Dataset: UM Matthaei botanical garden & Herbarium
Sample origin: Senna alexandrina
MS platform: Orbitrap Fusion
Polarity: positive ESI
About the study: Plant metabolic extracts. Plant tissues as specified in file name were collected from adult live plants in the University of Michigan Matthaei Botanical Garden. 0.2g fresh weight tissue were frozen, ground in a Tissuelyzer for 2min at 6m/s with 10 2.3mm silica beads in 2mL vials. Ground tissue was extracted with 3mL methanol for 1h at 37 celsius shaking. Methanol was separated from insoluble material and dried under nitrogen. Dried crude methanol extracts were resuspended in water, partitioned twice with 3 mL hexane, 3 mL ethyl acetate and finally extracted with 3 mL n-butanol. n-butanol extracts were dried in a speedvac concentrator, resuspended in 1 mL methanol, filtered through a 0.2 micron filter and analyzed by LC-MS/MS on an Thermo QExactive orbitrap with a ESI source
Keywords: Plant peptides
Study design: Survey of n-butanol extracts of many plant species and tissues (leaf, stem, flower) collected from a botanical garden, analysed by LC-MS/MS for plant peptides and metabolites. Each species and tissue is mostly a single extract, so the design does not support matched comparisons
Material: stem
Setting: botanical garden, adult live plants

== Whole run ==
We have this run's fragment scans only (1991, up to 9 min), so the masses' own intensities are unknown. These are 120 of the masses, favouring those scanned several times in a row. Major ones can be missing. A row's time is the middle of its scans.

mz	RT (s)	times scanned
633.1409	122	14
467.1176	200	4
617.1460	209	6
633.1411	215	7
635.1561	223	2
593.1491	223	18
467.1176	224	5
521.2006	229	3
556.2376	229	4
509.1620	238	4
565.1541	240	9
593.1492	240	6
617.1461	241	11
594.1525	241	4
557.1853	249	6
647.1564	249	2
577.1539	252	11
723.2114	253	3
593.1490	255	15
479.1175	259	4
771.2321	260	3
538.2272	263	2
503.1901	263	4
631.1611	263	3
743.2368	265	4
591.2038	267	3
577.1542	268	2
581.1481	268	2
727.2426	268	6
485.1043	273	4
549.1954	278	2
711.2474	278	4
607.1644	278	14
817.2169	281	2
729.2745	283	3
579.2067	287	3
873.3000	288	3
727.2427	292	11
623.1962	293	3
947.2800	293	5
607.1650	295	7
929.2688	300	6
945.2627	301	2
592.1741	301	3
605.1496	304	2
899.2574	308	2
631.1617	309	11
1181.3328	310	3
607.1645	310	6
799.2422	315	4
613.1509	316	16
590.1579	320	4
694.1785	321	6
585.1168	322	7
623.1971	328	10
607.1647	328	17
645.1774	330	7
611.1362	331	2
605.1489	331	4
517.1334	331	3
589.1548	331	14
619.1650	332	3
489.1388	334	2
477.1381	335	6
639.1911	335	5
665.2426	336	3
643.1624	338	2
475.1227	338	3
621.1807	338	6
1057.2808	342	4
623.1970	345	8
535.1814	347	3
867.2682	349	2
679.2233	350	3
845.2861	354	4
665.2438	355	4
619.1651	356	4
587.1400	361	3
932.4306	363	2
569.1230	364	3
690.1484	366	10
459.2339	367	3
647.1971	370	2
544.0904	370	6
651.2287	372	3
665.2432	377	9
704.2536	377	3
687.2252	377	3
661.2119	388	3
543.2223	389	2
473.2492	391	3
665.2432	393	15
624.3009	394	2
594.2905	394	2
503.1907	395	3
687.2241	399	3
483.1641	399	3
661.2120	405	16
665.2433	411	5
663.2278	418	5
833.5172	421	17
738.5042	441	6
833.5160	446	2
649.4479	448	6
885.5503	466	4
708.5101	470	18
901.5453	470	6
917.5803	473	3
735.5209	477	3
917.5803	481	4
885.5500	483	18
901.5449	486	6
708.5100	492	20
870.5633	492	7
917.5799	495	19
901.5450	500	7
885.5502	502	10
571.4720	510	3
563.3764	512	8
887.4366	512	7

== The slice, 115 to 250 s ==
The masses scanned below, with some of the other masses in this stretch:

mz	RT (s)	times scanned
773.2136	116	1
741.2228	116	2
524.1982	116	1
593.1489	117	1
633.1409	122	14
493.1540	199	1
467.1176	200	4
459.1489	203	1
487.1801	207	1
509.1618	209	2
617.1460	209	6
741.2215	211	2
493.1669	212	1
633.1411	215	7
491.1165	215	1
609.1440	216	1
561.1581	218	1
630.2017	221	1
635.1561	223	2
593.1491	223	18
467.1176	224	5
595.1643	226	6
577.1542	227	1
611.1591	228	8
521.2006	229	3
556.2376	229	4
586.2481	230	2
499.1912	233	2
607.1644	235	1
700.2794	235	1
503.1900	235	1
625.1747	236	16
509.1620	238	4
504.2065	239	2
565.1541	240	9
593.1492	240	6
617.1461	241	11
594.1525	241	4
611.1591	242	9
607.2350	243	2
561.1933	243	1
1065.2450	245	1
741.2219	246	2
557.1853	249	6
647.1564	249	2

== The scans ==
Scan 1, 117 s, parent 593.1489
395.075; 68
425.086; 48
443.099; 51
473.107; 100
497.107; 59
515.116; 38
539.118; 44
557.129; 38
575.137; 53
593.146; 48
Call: Likely formula C27H28O15 ([M+H]+, ion C27H29O15+).

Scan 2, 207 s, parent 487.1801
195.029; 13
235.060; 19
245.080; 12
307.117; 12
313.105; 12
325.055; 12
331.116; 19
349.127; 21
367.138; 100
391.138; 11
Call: Likely formula C22H30O12 ([M+H]+, ion C22H31O12+).
Fragment ions:
m/z 195.029 C9H7O5+
m/z 235.060 C12H11O5+
m/z 307.117 C16H19O6+ (loss of C6H12O6)
m/z 325.055 C14H13O9+ (loss of C8H18O3)
m/z 367.138 C18H23O8+ (loss of C4H8O4)

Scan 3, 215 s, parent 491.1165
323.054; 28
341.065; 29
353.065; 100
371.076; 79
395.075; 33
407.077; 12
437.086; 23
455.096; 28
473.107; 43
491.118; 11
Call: Likely formula C23H22O12 ([M+H]+, ion C23H23O12+).
Fragment ions:
m/z 323.054 C18H11O6+ (loss of C5H12O6)
m/z 341.065 C18H13O7+ (loss of C5H10O5)
m/z 371.076 C19H15O8+ (loss of C4H8O4)
m/z 407.077 C22H15O8+
m/z 437.086 C23H17O9+ (loss of 3 H2O)
m/z 473.107 C23H21O11+ (loss of H2O)
m/z 491.118 C23H23O12+ precursor

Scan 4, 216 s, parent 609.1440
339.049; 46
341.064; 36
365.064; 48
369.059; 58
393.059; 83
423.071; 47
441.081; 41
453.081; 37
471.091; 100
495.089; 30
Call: Likely formula C27H28O16 ([M+H]+, ion C27H29O16+).

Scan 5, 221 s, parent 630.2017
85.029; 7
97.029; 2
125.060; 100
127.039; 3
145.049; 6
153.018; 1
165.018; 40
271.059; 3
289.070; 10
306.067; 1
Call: Likely formula C27H32O16 ([M+NH4]+, ion C27H36NO16+).
Fragment ions:
m/z 85.029 C4H5O2+
m/z 125.060 C7H9O2+
m/z 145.049 C6H9O4+
m/z 165.018 C8H5O4+

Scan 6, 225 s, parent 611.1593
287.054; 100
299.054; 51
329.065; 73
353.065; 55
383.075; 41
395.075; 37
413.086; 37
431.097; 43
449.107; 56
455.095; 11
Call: The ion is C27H31O16+.
Fragment ions:
m/z 287.054 C15H11O6+
m/z 299.054 C16H11O6+
m/z 329.065 C17H13O7+
m/z 353.065 C19H13O7+
m/z 431.097 C21H19O10+ (loss of C6H12O6)

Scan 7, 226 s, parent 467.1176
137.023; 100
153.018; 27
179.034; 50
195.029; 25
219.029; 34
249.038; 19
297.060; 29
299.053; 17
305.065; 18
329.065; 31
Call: Likely formula C21H22O12 ([M+H]+, ion C21H23O12+).
Fragment ions:
m/z 137.023 C7H5O3+
m/z 153.018 C7H5O4+
m/z 179.034 C9H7O4+
m/z 195.029 C9H7O5+
m/z 219.029 C11H7O5+
m/z 297.060 C13H13O8+ (loss of C8H10O4)
m/z 305.065 C15H13O7+ (loss of C6H10O5)

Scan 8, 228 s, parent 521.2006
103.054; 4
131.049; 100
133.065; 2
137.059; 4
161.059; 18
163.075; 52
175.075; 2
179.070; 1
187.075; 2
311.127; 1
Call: The ion is C26H33O11+.
Fragment ions:
m/z 103.054 C8H7+
m/z 131.049 C9H7O+
m/z 161.059 C10H9O2+
m/z 163.075 C10H11O2+

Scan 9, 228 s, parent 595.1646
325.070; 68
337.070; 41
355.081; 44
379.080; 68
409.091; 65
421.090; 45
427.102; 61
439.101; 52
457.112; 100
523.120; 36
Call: Putatively Vicenin 2 (C27H30O15, [M+H]+): O=c1cc(-c2ccc(O)cc2)oc2c(C3OC(CO)C(O)C(O)C3O)c(O)c(C3OC(CO)C(O)C(O)C3O)c(O)c12.
Fragment ions:
m/z 355.081 C19H15O7+
m/z 427.102 C22H19O9+ (loss of C5H12O6)
m/z 457.112 C23H21O10+ (loss of C4H10O5)

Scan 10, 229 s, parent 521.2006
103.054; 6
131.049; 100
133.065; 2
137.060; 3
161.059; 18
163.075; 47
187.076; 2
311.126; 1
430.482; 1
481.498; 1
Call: The ion is C26H33O11+.
Fragment ions:
m/z 103.054 C8H7+
m/z 131.049 C9H7O+
m/z 161.059 C10H9O2+
m/z 163.075 C10H11O2+

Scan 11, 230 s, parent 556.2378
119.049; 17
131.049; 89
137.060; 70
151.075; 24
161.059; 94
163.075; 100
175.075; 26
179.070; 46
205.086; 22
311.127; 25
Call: [M+NH4]+ of C26H34O12; a weak lead is COc1cc(C(OC2OC(CO)C(O)C(O)C2O)C(CO)Oc2ccc(C=CCO)cc2OC)ccc1O or something close to it.
Fragment ions:
m/z 119.049 C8H7O+
m/z 131.049 C9H7O+
m/z 137.060 C8H9O2+
m/z 151.075 C9H11O2+
m/z 161.059 C10H9O2+
m/z 163.075 C10H11O2+
m/z 175.075 C11H11O2+
m/z 179.070 C10H11O3+
m/z 205.086 C12H13O3+

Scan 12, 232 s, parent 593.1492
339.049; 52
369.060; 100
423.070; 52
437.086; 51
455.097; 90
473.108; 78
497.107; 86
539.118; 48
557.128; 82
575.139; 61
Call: Likely formula C27H28O15 ([M+H]+, ion C27H29O15+).
Fragment ions:
m/z 369.060 C19H13O8+
m/z 455.097 C23H19O10+ (loss of C4H10O5)
m/z 473.108 C23H21O11+ (loss of C4H8O4)
m/z 539.118 C27H23O12+ (loss of 3 H2O)
m/z 575.139 C27H27O14+ (loss of H2O)

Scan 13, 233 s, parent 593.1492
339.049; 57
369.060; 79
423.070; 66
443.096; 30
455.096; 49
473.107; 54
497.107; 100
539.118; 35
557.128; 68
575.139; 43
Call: Likely formula C27H28O15 ([M+H]+, ion C27H29O15+).
Fragment ions:
m/z 339.049 C18H11O7+
m/z 369.060 C19H13O8+
m/z 455.096 C23H19O10+ (loss of C4H10O5)
m/z 473.107 C23H21O11+ (loss of C4H8O4)
m/z 497.107 C25H21O11+
m/z 539.118 C27H23O12+ (loss of 3 H2O)
m/z 557.128 C27H25O13+ (loss of 2 H2O)
m/z 575.139 C27H27O14+ (loss of H2O)

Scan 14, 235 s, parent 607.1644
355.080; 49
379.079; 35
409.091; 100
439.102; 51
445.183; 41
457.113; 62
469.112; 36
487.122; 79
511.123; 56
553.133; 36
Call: Likely formula C28H30O15 ([M+H]+, ion C28H31O15+).

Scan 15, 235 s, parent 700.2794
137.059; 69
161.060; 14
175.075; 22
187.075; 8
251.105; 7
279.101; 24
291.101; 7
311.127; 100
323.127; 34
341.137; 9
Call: [M+NH4]+ of C32H42O16; a weak lead is COc1cc(C2Oc3c(OC)cc(C=CCOC4OC(CO)C(O)C(O)C4O)cc3C2CO)ccc1OC1OC(CO)C(O)C(O)C1O or something close to it. Class: 2-arylbenzofuran flavonoids.
Fragment ions:
m/z 137.059 C8H9O2+
m/z 161.060 C10H9O2+
m/z 175.075 C11H11O2+
m/z 187.075 C12H11O2+
m/z 279.101 C18H15O3+
m/z 311.127 C19H19O4+
m/z 323.127 C20H19O4+

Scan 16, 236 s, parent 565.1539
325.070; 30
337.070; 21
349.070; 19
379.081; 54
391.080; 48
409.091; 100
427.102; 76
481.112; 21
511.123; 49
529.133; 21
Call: Putatively Isoschaftoside (C26H28O14, [M+H]+): O=c1cc(-c2ccc(O)cc2)oc2c(C3OC(CO)C(O)C(O)C3O)c(O)c(C3OCC(O)C(O)C3O)c(O)c12 Ambiguous: Schaftoside (O=c1cc(-c2ccc(O)cc2)oc2c(C3OCC(O)C(O)C3O)c(O)c(C3OC(CO)C(O)C(O)C3O)c(O)c12) fits too.
Fragment ions:
m/z 325.070 C18H13O6+
m/z 337.070 C19H13O6+
m/z 427.102 C22H19O9+ (loss of C4H10O5)
m/z 511.123 C26H23O11+ (loss of 3 H2O)

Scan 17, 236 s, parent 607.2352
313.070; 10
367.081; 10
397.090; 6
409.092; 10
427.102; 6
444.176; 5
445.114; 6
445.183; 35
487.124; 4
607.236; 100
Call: Tentative composition C28H40NaO13+. This scan alone may not settle the call.
Fragment ions:
m/z 313.070 C17H13O6+
m/z 444.176 C22H29NaO8+•
m/z 445.183 C22H30NaO8+ (loss of C6H10O5)
m/z 607.236 C28H40NaO13+ precursor

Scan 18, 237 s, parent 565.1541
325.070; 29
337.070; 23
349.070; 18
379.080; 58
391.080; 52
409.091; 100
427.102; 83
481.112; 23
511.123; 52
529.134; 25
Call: Putatively Isoschaftoside (C26H28O14, [M+H]+): O=c1cc(-c2ccc(O)cc2)oc2c(C3OC(CO)C(O)C(O)C3O)c(O)c(C3OCC(O)C(O)C3O)c(O)c12 Could also be Schaftoside (O=c1cc(-c2ccc(O)cc2)oc2c(C3OCC(O)C(O)C3O)c(O)c(C3OC(CO)C(O)C(O)C3O)c(O)c12).
Fragment ions:
m/z 325.070 C18H13O6+
m/z 337.070 C19H13O6+
m/z 427.102 C22H19O9+ (loss of C4H10O5)
m/z 481.112 C25H21O10+
m/z 511.123 C26H23O11+ (loss of 3 H2O)
m/z 529.134 C26H25O12+ (loss of 2 H2O)

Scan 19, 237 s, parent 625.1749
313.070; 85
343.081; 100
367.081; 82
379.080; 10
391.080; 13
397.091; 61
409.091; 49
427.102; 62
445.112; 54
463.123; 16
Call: The ion is C28H33O16+. Class: Flavonoids.
Fragment ions:
m/z 343.081 C18H15O7+
m/z 367.081 C20H15O7+
m/z 397.091 C21H17O8+
m/z 427.102 C22H19O9+ (loss of C6H14O7)
m/z 445.112 C22H21O10+ (loss of C6H12O6)
m/z 463.123 C22H23O11+ (loss of C6H10O5)

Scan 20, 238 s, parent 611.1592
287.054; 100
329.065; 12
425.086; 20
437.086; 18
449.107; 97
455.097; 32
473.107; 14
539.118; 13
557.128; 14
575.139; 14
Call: The ion is C27H31O16+.
Fragment ions:
m/z 287.054 C15H11O6+
m/z 329.065 C17H13O7+
m/z 449.107 C21H21O11+ (loss of C6H10O5)
m/z 473.107 C23H21O11+ (loss of C4H10O5)
m/z 539.118 C27H23O12+
m/z 557.128 C27H25O13+ (loss of 3 H2O)
m/z 575.139 C27H27O14+ (loss of 2 H2O)

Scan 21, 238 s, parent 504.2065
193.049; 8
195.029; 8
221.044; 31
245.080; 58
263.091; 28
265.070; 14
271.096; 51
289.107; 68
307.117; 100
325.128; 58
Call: Likely formula C22H30O12 ([M+NH4]+, ion C22H34NO12+).
Fragment ions:
m/z 193.049 C10H9O4+
m/z 195.029 C9H7O5+
m/z 221.044 C11H9O5+
m/z 245.080 C14H13O4+
m/z 263.091 C14H15O5+
m/z 271.096 C16H15O4+
m/z 307.117 C16H19O6+ (loss of C6H15NO6)

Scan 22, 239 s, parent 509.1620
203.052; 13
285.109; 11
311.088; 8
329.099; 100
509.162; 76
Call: Elutes with scan 21, and the two masses fit one molecule, C22H30O12, as [M+NH4]+ there and [M+Na]+ here. That would make the ion C22H30NaO12+.

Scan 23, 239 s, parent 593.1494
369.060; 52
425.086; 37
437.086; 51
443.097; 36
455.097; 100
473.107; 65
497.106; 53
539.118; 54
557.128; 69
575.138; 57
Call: Likely formula C27H28O15 ([M+H]+, ion C27H29O15+).
Fragment ions:
m/z 369.060 C19H13O8+
m/z 443.097 C22H19O10+ (loss of C5H10O5)
m/z 455.097 C23H19O10+ (loss of C4H10O5)
m/z 539.118 C27H23O12+ (loss of 3 H2O)
m/z 557.128 C27H25O13+ (loss of 2 H2O)

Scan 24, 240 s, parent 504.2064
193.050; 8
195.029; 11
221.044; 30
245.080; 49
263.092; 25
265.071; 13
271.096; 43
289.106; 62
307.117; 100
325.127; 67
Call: Likely formula C22H30O12 ([M+NH4]+, ion C22H34NO12+).
Fragment ions:
m/z 193.050 C10H9O4+
m/z 195.029 C9H7O5+
m/z 221.044 C11H9O5+
m/z 245.080 C14H13O4+
m/z 263.092 C14H15O5+
m/z 265.071 C13H13O6+
m/z 271.096 C16H15O4+
m/z 307.117 C16H19O6+ (loss of C6H15NO6)

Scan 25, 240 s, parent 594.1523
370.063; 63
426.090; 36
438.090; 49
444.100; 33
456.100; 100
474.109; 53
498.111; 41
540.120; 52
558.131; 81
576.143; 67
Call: The ion is C27H29O15+. What was isolated is the M+1 isotope of that ion.

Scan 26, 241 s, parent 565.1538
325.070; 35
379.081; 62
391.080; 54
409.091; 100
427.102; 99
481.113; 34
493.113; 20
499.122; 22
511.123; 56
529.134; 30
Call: C26H28O14, seen as [M+H]+. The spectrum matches Isoschaftoside, c1(-c2ccc(O)cc2)cc(=O)c2c(O)c(C3OCC(O)C(O)C3O)c(O)c(C3OC(CO)C(O)C(O)C3O)c2o1 (MSI level 2). Could also be Schaftoside (O=c1cc(-c2ccc(O)cc2)oc2c(C3OCC(O)C(O)C3O)c(O)c(C3OC(CO)C(O)C(O)C3O)c(O)c12).
Fragment ions:
m/z 325.070 C18H13O6+
m/z 427.102 C22H19O9+ (loss of C4H10O5)
m/z 481.113 C25H21O10+
m/z 493.113 C26H21O10+
m/z 499.122 C25H23O11+
m/z 511.123 C26H23O11+ (loss of 3 H2O)
m/z 529.134 C26H25O12+ (loss of 2 H2O)

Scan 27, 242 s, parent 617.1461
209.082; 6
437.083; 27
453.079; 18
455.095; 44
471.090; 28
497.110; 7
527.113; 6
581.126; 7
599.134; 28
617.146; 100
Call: [M+Na]+ of C27H30O15: Saponarin, O=c1cc(-c2ccc(O)cc2)oc2cc(OC3OC(CO)C(O)C(O)C3O)c(C3OC(CO)C(O)C(O)C3O)c(O)c12, or an isomer much like it. Class: Flavonoids.
Possible structures for C27H30O15 [M+Na]+ (probability):
Saponarin, O=c1cc(-c2ccc(O)cc2)oc2cc(OC3OC(CO)C(O)C(O)C3O)c(C3OC(CO)C(O)C(O)C3O)c(O)c12, p=37%
something else, p=63%
Fragment ions:
m/z 209.082 C11H13O4+
m/z 453.079 C21H18NaO10+ (loss of C6H12O5)
m/z 455.095 C21H20NaO10+ (loss of C6H10O5)
m/z 471.090 C21H20NaO11+ (loss of C6H10O4)
m/z 617.146 C27H30NaO15+ precursor

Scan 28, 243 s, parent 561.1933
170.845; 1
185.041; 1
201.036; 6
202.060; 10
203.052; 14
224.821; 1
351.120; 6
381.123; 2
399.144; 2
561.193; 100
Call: The ion is C26H34NaO12+.
Fragment ions:
m/z 201.036 C6H10NaO6+
m/z 202.060 C10H11NaO3+•
m/z 351.120 C19H20NaO5+
m/z 399.144 C22H23O7+
m/z 561.193 C26H34NaO12+ precursor

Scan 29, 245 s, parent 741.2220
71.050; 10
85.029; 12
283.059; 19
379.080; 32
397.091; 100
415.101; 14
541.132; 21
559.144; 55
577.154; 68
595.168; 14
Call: Likely formula C33H40O19 ([M+H]+, ion C33H41O19+).
Fragment ions:
m/z 71.050 C4H7O+
m/z 85.029 C4H5O2+
m/z 397.091 C21H17O8+
m/z 559.144 C27H27O13+ (loss of C6H14O6)
m/z 595.168 C27H31O15+ (loss of C6H10O4)

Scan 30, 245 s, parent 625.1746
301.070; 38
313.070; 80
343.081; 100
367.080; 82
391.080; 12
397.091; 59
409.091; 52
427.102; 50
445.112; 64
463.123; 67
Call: The ion is C28H33O16+.

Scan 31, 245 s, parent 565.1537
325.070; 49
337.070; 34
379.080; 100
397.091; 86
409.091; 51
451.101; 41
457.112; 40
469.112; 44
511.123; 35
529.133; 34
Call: The ion is C26H29O14+. Class: Flavonoids.
Fragment ions:
m/z 325.070 C18H13O6+
m/z 337.070 C19H13O6+
m/z 397.091 C21H17O8+ (loss of C5H12O6)
m/z 469.112 C24H21O10+
m/z 511.123 C26H23O11+ (loss of 3 H2O)
m/z 529.133 C26H25O12+ (loss of 2 H2O)

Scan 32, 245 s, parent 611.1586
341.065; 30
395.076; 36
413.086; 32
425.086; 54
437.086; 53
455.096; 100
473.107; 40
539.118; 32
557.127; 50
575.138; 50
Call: The ion is C27H31O16+.

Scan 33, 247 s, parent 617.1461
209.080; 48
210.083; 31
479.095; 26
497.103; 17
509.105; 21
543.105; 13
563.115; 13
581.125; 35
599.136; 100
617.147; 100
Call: The ion is C27H30NaO15+.

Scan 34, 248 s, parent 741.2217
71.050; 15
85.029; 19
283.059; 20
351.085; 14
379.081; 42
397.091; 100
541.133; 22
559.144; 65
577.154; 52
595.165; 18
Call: Likely formula C33H40O19 ([M+H]+, ion C33H41O19+).
Fragment ions:
m/z 71.050 C4H7O+
m/z 85.029 C4H5O2+
m/z 283.059 C16H11O5+
m/z 379.081 C21H15O7+
m/z 559.144 C27H27O13+ (loss of C6H14O6)
m/z 577.154 C27H29O14+ (loss of C6H12O5)
m/z 595.165 C27H31O15+ (loss of C6H10O4)

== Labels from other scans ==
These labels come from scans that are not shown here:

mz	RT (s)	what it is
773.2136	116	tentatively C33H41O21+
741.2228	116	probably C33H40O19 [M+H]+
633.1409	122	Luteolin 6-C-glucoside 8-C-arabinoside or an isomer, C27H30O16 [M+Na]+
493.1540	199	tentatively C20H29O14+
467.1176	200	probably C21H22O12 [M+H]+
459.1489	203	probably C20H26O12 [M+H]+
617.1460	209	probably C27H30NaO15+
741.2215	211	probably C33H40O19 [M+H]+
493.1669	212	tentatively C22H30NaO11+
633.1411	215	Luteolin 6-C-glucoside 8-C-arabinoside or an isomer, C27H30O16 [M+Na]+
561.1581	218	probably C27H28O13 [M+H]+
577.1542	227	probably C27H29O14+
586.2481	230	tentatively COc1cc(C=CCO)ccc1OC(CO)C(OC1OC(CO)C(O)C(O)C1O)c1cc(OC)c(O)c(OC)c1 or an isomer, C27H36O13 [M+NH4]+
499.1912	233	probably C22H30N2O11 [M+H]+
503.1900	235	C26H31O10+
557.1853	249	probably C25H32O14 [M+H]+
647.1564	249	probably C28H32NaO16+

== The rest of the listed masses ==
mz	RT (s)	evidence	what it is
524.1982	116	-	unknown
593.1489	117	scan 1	probably C27H28O15 [M+H]+
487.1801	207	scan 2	probably C22H30O12 [M+H]+
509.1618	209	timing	probably [M+Na]+ of the molecule that gives 487.1801 (C22H30O12)
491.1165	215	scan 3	probably C23H22O12 [M+H]+
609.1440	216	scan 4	probably C27H28O16 [M+H]+
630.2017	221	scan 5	probably C27H32O16 [M+NH4]+
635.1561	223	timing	probably [M+Na]+ of the molecule that gives 630.2017 (C27H32O16)
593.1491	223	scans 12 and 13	probably C27H28O15 [M+H]+
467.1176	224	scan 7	probably C21H22O12 [M+H]+
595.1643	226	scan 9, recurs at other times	putatively Vicenin 2, C27H30O15 [M+H]+ (perhaps background, or a peak's tail)
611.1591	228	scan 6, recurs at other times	C27H31O16+ (perhaps background, or a peak's tail)
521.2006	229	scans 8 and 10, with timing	probably [M+H-H2O]+ of the molecule that gives 556.2376 (C26H34O12)
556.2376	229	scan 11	tentatively COc1cc(C(OC2OC(CO)C(O)C(O)C2O)C(CO)Oc2ccc(C=CCO)cc2OC)ccc1O or an isomer, C26H34O12 [M+NH4]+
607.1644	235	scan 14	probably C28H30O15 [M+H]+
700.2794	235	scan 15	tentatively COc1cc(C2Oc3c(OC)cc(C=CCOC4OC(CO)C(O)C(O)C4O)cc3C2CO)ccc1OC1OC(CO)C(O)C(O)C1O or an isomer, C32H42O16 [M+NH4]+
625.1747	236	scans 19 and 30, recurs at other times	C28H33O16+ (perhaps background, or a peak's tail)
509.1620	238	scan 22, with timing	probably [M+Na]+ of the molecule that gives 504.2065 (C22H30O12)
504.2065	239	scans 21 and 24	probably C22H30O12 [M+NH4]+
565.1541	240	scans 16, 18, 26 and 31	putatively Isoschaftoside or an isomer, C26H28O14 [M+H]+
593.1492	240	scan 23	probably C27H28O15 [M+H]+
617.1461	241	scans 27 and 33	Saponarin or an isomer, C27H30O15 [M+Na]+
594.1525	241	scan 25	perhaps an isotope peak of C27H29O15+
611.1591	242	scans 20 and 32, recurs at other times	C27H31O16+ (perhaps background, or a peak's tail)
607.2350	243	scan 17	tentatively C28H40NaO13+
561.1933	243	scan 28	C26H34NaO12+
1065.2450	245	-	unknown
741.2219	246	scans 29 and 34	probably C33H40O19 [M+H]+

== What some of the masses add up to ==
- At 207 s, 2 masses probably come from one molecule, C22H30O12: 487.1801 [M+H]+ and 509.1618 [M+Na]+.
- At 221 s, 2 masses probably come from one molecule, C27H32O16: 630.2017 [M+NH4]+ and 635.1561 [M+Na]+.
- At 229 s, 2 masses probably come from one molecule, tentatively COc1cc(C(OC2OC(CO)C(O)C(O)C2O)C(CO)Oc2ccc(C=CCO)cc2OC)ccc1O or an isomer (C26H34O12): 556.2376 [M+NH4]+ and 521.2006 [M+H-H2O]+.
- At 239 s, 2 masses probably come from one molecule, C22H30O12: 504.2065 [M+NH4]+ and 509.1620 [M+Na]+.